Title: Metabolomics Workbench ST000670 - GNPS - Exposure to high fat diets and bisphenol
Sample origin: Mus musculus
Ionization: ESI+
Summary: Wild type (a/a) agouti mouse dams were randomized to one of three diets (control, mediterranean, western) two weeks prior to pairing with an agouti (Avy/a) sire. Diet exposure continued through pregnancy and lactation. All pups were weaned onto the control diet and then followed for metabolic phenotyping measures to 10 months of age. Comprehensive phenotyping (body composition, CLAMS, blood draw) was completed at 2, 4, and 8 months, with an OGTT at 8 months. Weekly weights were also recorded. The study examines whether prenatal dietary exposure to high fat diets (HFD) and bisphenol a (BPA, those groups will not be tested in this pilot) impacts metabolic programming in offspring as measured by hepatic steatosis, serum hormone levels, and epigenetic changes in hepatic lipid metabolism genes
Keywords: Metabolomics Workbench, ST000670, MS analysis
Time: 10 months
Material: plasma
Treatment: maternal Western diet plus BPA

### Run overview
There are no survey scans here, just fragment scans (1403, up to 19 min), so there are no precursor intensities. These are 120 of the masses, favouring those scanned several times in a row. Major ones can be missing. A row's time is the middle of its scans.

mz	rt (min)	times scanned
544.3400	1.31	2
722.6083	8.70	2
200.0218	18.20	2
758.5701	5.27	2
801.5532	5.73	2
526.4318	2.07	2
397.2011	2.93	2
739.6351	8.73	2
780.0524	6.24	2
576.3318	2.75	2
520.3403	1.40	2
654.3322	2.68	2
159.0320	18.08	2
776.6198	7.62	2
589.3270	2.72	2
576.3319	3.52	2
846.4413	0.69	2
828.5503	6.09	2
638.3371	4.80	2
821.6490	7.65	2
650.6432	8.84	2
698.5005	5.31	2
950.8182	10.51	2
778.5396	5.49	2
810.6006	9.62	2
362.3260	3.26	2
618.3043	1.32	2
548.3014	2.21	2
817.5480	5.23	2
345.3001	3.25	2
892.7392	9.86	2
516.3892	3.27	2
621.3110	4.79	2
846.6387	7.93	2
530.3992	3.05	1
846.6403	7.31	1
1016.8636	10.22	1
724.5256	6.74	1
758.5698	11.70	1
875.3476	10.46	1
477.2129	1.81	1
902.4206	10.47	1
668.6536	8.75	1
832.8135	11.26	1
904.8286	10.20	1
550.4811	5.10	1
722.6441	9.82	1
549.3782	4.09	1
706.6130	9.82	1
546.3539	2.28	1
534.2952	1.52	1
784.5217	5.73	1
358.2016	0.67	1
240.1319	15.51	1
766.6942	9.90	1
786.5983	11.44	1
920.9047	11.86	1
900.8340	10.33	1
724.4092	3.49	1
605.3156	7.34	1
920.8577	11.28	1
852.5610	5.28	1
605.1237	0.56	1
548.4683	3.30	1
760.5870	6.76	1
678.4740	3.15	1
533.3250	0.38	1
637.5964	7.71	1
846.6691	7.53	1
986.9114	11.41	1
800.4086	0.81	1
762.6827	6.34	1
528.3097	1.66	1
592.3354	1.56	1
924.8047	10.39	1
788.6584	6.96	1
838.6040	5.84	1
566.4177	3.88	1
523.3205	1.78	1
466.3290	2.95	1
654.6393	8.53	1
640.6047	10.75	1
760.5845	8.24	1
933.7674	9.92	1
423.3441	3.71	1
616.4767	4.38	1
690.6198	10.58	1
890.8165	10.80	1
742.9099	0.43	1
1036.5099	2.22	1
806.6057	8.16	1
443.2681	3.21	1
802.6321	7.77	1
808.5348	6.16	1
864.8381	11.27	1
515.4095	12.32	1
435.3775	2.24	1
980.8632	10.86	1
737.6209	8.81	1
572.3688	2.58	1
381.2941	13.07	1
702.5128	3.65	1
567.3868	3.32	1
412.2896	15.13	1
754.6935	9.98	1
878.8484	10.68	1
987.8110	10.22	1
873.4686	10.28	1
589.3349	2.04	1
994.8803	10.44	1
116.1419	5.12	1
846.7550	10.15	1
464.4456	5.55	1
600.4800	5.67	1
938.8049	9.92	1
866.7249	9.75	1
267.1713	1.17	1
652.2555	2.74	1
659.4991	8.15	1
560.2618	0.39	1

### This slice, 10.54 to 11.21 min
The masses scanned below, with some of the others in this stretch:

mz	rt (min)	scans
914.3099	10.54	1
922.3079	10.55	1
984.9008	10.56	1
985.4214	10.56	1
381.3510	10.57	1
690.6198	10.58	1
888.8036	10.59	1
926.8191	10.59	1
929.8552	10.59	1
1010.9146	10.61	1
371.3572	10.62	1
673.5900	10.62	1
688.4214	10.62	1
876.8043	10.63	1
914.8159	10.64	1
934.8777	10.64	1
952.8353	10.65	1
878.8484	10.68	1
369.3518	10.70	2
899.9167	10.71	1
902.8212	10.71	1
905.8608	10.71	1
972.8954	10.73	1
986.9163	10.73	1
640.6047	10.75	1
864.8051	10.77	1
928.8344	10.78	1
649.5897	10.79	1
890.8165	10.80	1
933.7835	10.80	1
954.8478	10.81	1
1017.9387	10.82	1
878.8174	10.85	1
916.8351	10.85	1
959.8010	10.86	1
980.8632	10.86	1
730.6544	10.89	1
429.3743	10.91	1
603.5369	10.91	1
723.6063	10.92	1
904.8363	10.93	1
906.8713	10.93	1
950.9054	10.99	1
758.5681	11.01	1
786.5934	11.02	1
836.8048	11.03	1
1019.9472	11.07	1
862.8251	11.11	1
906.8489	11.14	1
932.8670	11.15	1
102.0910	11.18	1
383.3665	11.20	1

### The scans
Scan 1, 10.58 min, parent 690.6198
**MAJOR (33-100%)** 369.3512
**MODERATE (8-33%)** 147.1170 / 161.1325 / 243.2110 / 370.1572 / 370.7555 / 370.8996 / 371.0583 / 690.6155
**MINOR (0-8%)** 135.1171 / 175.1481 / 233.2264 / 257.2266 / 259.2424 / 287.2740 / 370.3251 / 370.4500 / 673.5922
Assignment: cholesteryl ester; CE 20:4; C47H76O2; [M+NH4]+.
Peak assignments:
135.1171 C10H15+
147.1170 C11H15+
161.1325 C12H17+
175.1481 C13H19+
233.2264 C17H29+
243.2110 C18H27+
257.2266 C19H29+
259.2424 C19H31+
287.2740 C21H35+
369.3512 C27H45+
673.5922 C47H77O2+ (NH3 lost)
690.6155 C47H80NO2+ precursor

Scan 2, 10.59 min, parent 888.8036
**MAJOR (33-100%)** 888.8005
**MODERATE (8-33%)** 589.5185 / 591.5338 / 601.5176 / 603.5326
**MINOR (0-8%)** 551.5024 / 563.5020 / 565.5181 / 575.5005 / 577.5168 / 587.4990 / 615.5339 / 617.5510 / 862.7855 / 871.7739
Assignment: [M+NH4]+ of TG 53:3, C56H102O6 (rule-based lipid annotation).
Peak assignments:
551.5024 C35H67O4+
563.5020 C36H67O4+
575.5005 C37H67O4+
577.5168 C37H69O4+
589.5185 C38H69O4+
591.5338 C38H71O4+
601.5176 C39H69O4+
603.5326 C39H71O4+
615.5339 C40H71O4+
862.7855 C54H104NO6+ (C2H2 lost)
871.7739 C56H103O6+ (NH3 lost)
888.8005 C56H106NO6+ precursor

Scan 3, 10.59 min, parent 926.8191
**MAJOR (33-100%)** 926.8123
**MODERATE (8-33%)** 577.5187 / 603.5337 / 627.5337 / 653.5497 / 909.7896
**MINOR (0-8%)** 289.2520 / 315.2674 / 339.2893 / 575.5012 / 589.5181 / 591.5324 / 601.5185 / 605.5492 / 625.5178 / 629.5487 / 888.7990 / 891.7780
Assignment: Level 3: TG 56:5 | C59H104O6 | [M+NH4]+. Only the total of carbons and double bonds is known.
Peak assignments:
289.2520 C20H33O+
315.2674 C22H35O+
339.2893 C21H39O3+
575.5012 C37H67O4+
577.5187 C37H69O4+
589.5181 C38H69O4+
591.5324 C38H71O4+
601.5185 C39H69O4+
603.5337 C39H71O4+
605.5492 C39H73O4+
625.5178 C41H69O4+
627.5337 C41H71O4+
629.5487 C41H73O4+
653.5497 C43H73O4+
888.7990 C56H106NO6+ (C3H2 lost)
891.7780 C59H103O5+ (H2O + NH3 lost)
909.7896 C59H105O6+ (NH3 lost)
926.8123 C59H108NO6+ precursor

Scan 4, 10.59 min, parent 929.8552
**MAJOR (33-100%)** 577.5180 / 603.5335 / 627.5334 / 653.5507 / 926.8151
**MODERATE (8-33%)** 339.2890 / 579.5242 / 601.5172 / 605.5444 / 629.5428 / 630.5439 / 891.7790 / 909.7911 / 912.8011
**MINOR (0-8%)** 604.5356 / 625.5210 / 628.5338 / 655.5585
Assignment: Ion formula C60H113O6+; adduct and structure open.

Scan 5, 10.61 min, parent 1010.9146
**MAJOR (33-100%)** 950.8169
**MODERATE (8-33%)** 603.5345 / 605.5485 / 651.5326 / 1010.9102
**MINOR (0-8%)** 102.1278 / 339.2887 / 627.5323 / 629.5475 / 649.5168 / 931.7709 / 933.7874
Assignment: Best ion formula, uncertain: C65H120NO6+. Some main peaks are unassigned, so the spectrum may be mixed.

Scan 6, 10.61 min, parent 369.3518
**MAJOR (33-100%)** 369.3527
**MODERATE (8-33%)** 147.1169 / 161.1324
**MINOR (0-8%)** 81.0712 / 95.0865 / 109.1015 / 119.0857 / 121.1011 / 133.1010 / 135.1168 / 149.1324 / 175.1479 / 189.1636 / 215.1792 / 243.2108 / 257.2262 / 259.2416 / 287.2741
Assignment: Ion formula C27H45+; adduct and structure open. May be an in-source fragment. Estimated probability 1.00.
Peak assignments:
95.0865 C7H11+
109.1015 C8H13+
119.0857 C9H11+
121.1011 C9H13+
133.1010 C10H13+
135.1168 C10H15+
147.1169 C11H15+
149.1324 C11H17+
161.1324 C12H17+
175.1479 C13H19+
189.1636 C14H21+
215.1792 C16H23+
243.2108 C18H27+
257.2262 C19H29+
259.2416 C19H31+
287.2741 C21H35+ (C6H10 lost)
369.3527 C27H45+ precursor

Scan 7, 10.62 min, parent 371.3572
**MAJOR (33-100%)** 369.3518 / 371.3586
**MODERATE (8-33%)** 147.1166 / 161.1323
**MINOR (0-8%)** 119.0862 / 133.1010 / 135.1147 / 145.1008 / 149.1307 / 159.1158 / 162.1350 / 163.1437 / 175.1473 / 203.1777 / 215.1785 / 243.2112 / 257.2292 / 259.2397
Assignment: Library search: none. No formula scored well. Small ions: 161.1323 C12H17+, 147.1166 C11H15+.

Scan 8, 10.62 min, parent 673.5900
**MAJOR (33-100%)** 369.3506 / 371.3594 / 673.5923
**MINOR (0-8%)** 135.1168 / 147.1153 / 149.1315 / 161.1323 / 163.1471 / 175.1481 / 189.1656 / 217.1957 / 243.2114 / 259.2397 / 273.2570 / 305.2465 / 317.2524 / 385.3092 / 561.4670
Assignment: Appears at about the same time as scan 1, and the two masses fit one molecule, C47H76O2, as [M+NH4]+ there and [M+H]+ here. Lipid CE 20:4 (C47H76O2, [M+H]+); chains and positions are not fixed. Estimated probability 0.91.
Peak assignments:
135.1168 C10H15+
149.1315 C11H17+
161.1323 C12H17+
163.1471 C12H19+
217.1957 C16H25+
305.2465 C20H33O2+
369.3506 C27H45+
385.3092 C26H41O2+
561.4670 C39H61O2+
673.5923 C47H77O2+ precursor

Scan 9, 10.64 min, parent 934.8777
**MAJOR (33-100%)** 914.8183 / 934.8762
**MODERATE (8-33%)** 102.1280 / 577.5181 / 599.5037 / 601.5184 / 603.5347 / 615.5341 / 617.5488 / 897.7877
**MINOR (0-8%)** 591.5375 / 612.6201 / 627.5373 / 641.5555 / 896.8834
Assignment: Best ion formula, uncertain: C59H116NO6+. Some main peaks are unassigned, so the spectrum may be mixed.

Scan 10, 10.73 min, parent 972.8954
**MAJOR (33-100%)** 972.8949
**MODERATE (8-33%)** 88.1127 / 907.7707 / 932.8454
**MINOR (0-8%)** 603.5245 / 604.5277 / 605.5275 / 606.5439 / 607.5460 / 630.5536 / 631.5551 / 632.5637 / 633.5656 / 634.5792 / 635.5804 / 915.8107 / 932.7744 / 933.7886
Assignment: Best ion formula, uncertain: C62H118NO6+.

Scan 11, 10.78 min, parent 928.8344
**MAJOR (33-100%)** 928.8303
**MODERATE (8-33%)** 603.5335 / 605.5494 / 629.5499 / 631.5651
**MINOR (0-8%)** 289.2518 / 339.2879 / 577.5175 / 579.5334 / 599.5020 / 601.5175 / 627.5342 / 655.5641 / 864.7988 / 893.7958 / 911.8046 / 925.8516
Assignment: triacylglycerol; TG 56:4; C59H106O6; [M+NH4]+. Sum composition; the individual chains are not resolved.
Peak assignments:
339.2879 C21H39O3+
577.5175 C37H69O4+
599.5020 C39H67O4+
601.5175 C39H69O4+
603.5335 C39H71O4+
605.5494 C39H73O4+
627.5342 C41H71O4+
629.5499 C41H73O4+
631.5651 C41H75O4+
655.5641 C43H75O4+
864.7988 C54H106NO6+ (C5H4 lost)
893.7958 C59H105O5+ (H2O + NH3 lost)
911.8046 C59H107O6+ (NH3 lost)
928.8303 C59H110NO6+ precursor

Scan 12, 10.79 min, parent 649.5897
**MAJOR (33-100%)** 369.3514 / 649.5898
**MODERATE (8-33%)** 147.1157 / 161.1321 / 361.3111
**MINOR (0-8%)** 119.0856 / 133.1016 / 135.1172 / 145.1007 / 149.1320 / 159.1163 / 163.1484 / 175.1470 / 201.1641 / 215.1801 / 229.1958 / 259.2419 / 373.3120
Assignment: A weak lead: CE 18:2, C45H76O2, [M+H]+. Estimated probability 0.56.
Peak assignments:
119.0856 C9H11+
133.1016 C10H13+
135.1172 C10H15+
149.1320 C11H17+
159.1163 C12H15+
161.1321 C12H17+
175.1470 C13H19+
201.1641 C15H21+
215.1801 C16H23+
361.3111 C24H41O2+
369.3514 C27H45+
373.3120 C25H41O2+
649.5898 C45H77O2+ precursor

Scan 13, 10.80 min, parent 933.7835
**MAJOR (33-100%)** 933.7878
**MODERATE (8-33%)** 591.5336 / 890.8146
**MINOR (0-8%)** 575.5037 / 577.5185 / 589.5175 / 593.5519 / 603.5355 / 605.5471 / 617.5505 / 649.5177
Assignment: Elutes with scan 11, and the two masses fit one molecule, C59H106O6, as [M+NH4]+ there and [M+Na]+ here. So this ion is probably C59H106NaO6+.

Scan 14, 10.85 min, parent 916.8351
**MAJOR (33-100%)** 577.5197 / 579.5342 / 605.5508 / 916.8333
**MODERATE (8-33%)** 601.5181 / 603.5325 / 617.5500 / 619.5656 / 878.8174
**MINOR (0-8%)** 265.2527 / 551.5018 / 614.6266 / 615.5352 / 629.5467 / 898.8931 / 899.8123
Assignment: Lipid: TG 55:3 (C58H106O6, [M+NH4]+).
Peak assignments:
577.5197 C37H69O4+
579.5342 C37H71O4+
601.5181 C39H69O4+
603.5325 C39H71O4+
605.5508 C39H73O4+
615.5352 C40H71O4+
617.5500 C40H73O4+
619.5656 C40H75O4+
878.8174 C55H108NO6+ (C3H2 lost)
899.8123 C58H107O6+ (NH3 lost)
916.8333 C58H110NO6+ precursor

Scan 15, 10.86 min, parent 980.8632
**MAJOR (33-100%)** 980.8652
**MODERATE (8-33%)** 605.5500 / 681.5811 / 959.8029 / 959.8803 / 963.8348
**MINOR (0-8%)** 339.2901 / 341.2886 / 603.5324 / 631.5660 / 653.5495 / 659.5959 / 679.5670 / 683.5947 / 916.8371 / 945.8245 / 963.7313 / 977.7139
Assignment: [M+NH4]+ of TG 60:6, C63H110O6 (rule-based lipid annotation). Only the total of carbons and double bonds is known.
Peak assignments:
339.2901 C21H39O3+
603.5324 C39H71O4+
605.5500 C39H73O4+
631.5660 C41H75O4+
653.5495 C43H73O4+
659.5959 C43H79O4+
679.5670 C45H75O4+
681.5811 C45H77O4+
683.5947 C45H79O4+
916.8371 C58H110NO6+ (C5H4 lost)
945.8245 C63H109O5+ (H2O + NH3 lost)
963.8348 C63H111O6+ (NH3 lost)
980.8652 C63H114NO6+ precursor

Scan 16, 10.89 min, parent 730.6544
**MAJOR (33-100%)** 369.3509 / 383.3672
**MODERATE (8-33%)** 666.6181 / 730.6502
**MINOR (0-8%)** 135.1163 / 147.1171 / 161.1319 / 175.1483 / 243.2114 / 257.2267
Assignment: Level 3: CE 23:5 | C50H80O2 | [M+NH4]+. The chain is known only by its carbons and double bonds.
Peak assignments:
369.3509 C27H45+
383.3672 C28H47+
666.6181 C45H80NO2+ (C5H4 lost)
730.6502 C50H84NO2+ precursor

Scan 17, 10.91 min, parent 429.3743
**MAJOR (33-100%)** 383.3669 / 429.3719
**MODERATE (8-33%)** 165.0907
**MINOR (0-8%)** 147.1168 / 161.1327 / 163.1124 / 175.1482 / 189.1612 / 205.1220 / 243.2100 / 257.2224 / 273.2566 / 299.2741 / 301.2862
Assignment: Best ion formula, uncertain: C29H49O2+. A better scan would help confirm this. Estimated probability 0.85.
Peak assignments:
147.1168 C11H15+
161.1327 C12H17+
165.0907 C10H13O2+
383.3669 C28H47+ (CH2O2 lost)
429.3719 C29H49O2+ precursor

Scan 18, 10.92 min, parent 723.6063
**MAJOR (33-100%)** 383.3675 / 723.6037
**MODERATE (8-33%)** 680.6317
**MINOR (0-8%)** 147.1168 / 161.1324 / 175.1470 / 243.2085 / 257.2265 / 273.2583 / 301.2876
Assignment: A weak lead: CE 22:4, C49H80O2, [M+Na]+. This ion alone may not settle the call. Estimated probability 0.64.
Peak assignments:
161.1324 C12H17+
723.6037 C49H80NaO2+ precursor

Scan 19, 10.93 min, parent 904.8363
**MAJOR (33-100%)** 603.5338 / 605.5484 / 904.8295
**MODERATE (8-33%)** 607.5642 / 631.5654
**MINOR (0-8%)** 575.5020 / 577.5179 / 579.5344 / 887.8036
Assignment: [M+NH4]+ of TG 54:2, C57H106O6 (rule-based lipid annotation).
Peak assignments:
575.5020 C37H67O4+
577.5179 C37H69O4+
579.5344 C37H71O4+
603.5338 C39H71O4+
605.5484 C39H73O4+
607.5642 C39H75O4+
631.5654 C41H75O4+
904.8295 C57H110NO6+ precursor

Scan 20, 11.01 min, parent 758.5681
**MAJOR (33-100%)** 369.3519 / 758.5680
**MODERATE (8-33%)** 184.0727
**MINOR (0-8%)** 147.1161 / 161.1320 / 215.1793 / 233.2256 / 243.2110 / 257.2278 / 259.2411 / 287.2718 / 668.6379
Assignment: Likely the lipid PC 34:2 (C42H80NO8P, [M+H]+). Estimated probability 0.82.
Peak assignments:
184.0727 C5H15NO4P+
369.3519 C27H45+
758.5680 C42H81NO8P+ precursor

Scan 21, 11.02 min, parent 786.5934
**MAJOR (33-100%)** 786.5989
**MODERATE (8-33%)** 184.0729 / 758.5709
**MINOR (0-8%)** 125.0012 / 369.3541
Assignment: Best ion formula, uncertain: C44H85NO8P+. Estimated probability 0.72.
Peak assignments:
184.0729 C5H15NO4P+
369.3541 C27H45+
758.5709 C42H81NO8P+ (C2H4 lost)
786.5989 C44H85NO8P+ precursor

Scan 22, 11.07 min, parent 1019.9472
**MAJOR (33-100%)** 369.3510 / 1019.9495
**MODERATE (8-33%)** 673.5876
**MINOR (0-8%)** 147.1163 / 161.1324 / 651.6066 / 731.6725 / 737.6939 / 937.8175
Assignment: [M+H]+ of C72H122O2; a weak lead is CC(C)CCCC(C)C1CCC2C3CC=C4CC(CCCCCCCCC=CCCCCCCCC(=O)OC5CCC6(C)C(=CCC7C6CCC6(C)C(C(C)CCCC(C)C)CCC76)C5)CCC4(C)C3CCC12C or something close to it. A better scan would help confirm this. Estimated probability 0.63.
Peak assignments:
369.3510 C27H45+
673.5876 C47H77O2+
737.6939 C54H89+
1019.9495 C72H123O2+ precursor

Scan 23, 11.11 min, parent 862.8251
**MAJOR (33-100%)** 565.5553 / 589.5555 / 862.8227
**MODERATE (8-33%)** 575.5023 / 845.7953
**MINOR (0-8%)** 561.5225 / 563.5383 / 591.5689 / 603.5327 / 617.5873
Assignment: [M+NH4]+ of C55H104O5. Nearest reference: TG O-52:2; the fit is partial. Only the total of carbons and double bonds is known.
Peak assignments:
561.5225 C37H69O3+
565.5553 C37H73O3+
589.5555 C39H73O3+
591.5689 C39H75O3+
862.8227 C55H108NO5+ precursor

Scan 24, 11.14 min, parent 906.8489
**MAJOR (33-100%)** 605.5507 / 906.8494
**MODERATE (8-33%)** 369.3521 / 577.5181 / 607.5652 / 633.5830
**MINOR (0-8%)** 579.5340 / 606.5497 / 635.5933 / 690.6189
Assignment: triacylglycerol; TG 54:1; C57H108O6; [M+NH4]+.
Peak assignments:
369.3521 C27H45+
577.5181 C37H69O4+
579.5340 C37H71O4+
605.5507 C39H73O4+
607.5652 C39H75O4+
633.5830 C41H77O4+
906.8494 C57H112NO6+ precursor

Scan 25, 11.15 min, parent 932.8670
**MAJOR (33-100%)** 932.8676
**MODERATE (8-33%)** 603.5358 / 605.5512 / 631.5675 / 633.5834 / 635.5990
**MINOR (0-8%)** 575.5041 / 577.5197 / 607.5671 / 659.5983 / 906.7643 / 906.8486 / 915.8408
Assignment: Ion formula C59H114NO6+; adduct and structure open. Estimated probability 1.00. Class: Glycerolipids.
Peak assignments:
575.5041 C37H67O4+
577.5197 C37H69O4+
603.5358 C39H71O4+
605.5512 C39H73O4+
607.5671 C39H75O4+
631.5675 C41H75O4+
633.5834 C41H77O4+
635.5990 C41H79O4+
659.5983 C43H79O4+
906.8486 C57H112NO6+ (C2H2 lost)
915.8408 C59H111O6+ (NH3 lost)
932.8676 C59H114NO6+ precursor

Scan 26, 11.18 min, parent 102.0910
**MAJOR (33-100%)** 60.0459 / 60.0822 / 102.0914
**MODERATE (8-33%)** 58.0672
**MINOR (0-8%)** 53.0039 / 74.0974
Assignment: Best ion formula, uncertain: C5H12NO+.

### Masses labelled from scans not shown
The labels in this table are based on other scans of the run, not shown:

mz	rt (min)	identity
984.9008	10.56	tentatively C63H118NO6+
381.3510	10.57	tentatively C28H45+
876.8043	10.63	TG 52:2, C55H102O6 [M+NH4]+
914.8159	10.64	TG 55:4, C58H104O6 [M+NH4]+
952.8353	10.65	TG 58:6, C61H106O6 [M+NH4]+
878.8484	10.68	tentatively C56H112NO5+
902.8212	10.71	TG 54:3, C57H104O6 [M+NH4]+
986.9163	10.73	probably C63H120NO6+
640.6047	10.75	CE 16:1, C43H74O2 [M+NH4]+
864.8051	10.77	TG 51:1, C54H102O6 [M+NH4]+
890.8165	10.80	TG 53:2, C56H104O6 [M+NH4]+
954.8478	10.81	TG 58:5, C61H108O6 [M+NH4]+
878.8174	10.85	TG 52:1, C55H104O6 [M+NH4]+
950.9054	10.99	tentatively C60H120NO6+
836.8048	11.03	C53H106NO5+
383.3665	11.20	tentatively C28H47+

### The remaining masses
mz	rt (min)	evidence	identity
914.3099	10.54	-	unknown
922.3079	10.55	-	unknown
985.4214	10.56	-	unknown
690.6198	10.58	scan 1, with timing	probably [M+NH4]+ of the molecule that gives 673.5900 (CE 20:4)
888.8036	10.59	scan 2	TG 53:3, C56H102O6 [M+NH4]+
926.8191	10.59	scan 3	TG 56:5, C59H104O6 [M+NH4]+
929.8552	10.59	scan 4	probably C60H113O6+
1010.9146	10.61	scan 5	tentatively C65H120NO6+ (the spectrum may be mixed)
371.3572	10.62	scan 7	unknown
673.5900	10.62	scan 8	CE 20:4, C47H76O2 [M+H]+
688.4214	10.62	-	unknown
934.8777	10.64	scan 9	tentatively C59H116NO6+ (the spectrum may be mixed)
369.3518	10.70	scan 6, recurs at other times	C27H45+ (perhaps background, or a peak's tail)
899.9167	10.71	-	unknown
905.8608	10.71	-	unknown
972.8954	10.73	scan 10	tentatively C62H118NO6+
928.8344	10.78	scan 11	TG 56:4, C59H106O6 [M+NH4]+
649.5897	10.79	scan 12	tentatively CE 18:2, C45H76O2 [M+H]+
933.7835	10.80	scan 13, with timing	probably [M+Na]+ of the molecule that gives 928.8344 (TG 56:4)
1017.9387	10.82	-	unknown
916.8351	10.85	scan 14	TG 55:3, C58H106O6 [M+NH4]+
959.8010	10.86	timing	probably [M+Na]+ of the molecule that gives 954.8478 (TG 58:5)
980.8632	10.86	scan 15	TG 60:6, C63H110O6 [M+NH4]+
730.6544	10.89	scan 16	CE 23:5, C50H80O2 [M+NH4]+
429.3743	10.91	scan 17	tentatively C29H49O2+
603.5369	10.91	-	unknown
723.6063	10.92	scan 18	tentatively CE 22:4, C49H80O2 [M+Na]+
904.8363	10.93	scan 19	TG 54:2, C57H106O6 [M+NH4]+
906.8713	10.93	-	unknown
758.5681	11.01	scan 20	likely PC 34:2, C42H80NO8P [M+H]+
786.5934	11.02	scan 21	tentatively C44H85NO8P+
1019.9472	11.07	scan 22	tentatively CC(C)CCCC(C)C1CCC2C3CC=C4CC(CCCCCCCCC=CCCCCCCCC(=O)OC5CCC6(C)C(=CCC7C6CCC6(C)C(C(C)CCCC(C)C)CCC76)C5)CCC4(C)C3CCC12C or an isomer, C72H122O2 [M+H]+
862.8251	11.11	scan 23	tentatively TG O-52:2 or an isomer, C55H104O5 [M+NH4]+
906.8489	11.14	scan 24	TG 54:1, C57H108O6 [M+NH4]+
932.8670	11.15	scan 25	C59H114NO6+
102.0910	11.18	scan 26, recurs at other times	tentatively C5H12NO+ (perhaps background, or a peak's tail)

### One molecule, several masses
- At 10.62 min, 2 masses probably come from one molecule, CE 20:4 (C47H76O2): 673.5900 [M+H]+ and 690.6198 [M+NH4]+.
- At 10.78 min, 2 masses probably come from one molecule, TG 56:4 (C59H106O6): 928.8344 [M+NH4]+ and 933.7835 [M+Na]+.
- At 10.81 min, 2 masses probably come from one molecule, TG 58:5 (C61H108O6): 954.8478 [M+NH4]+ and 959.8010 [M+Na]+.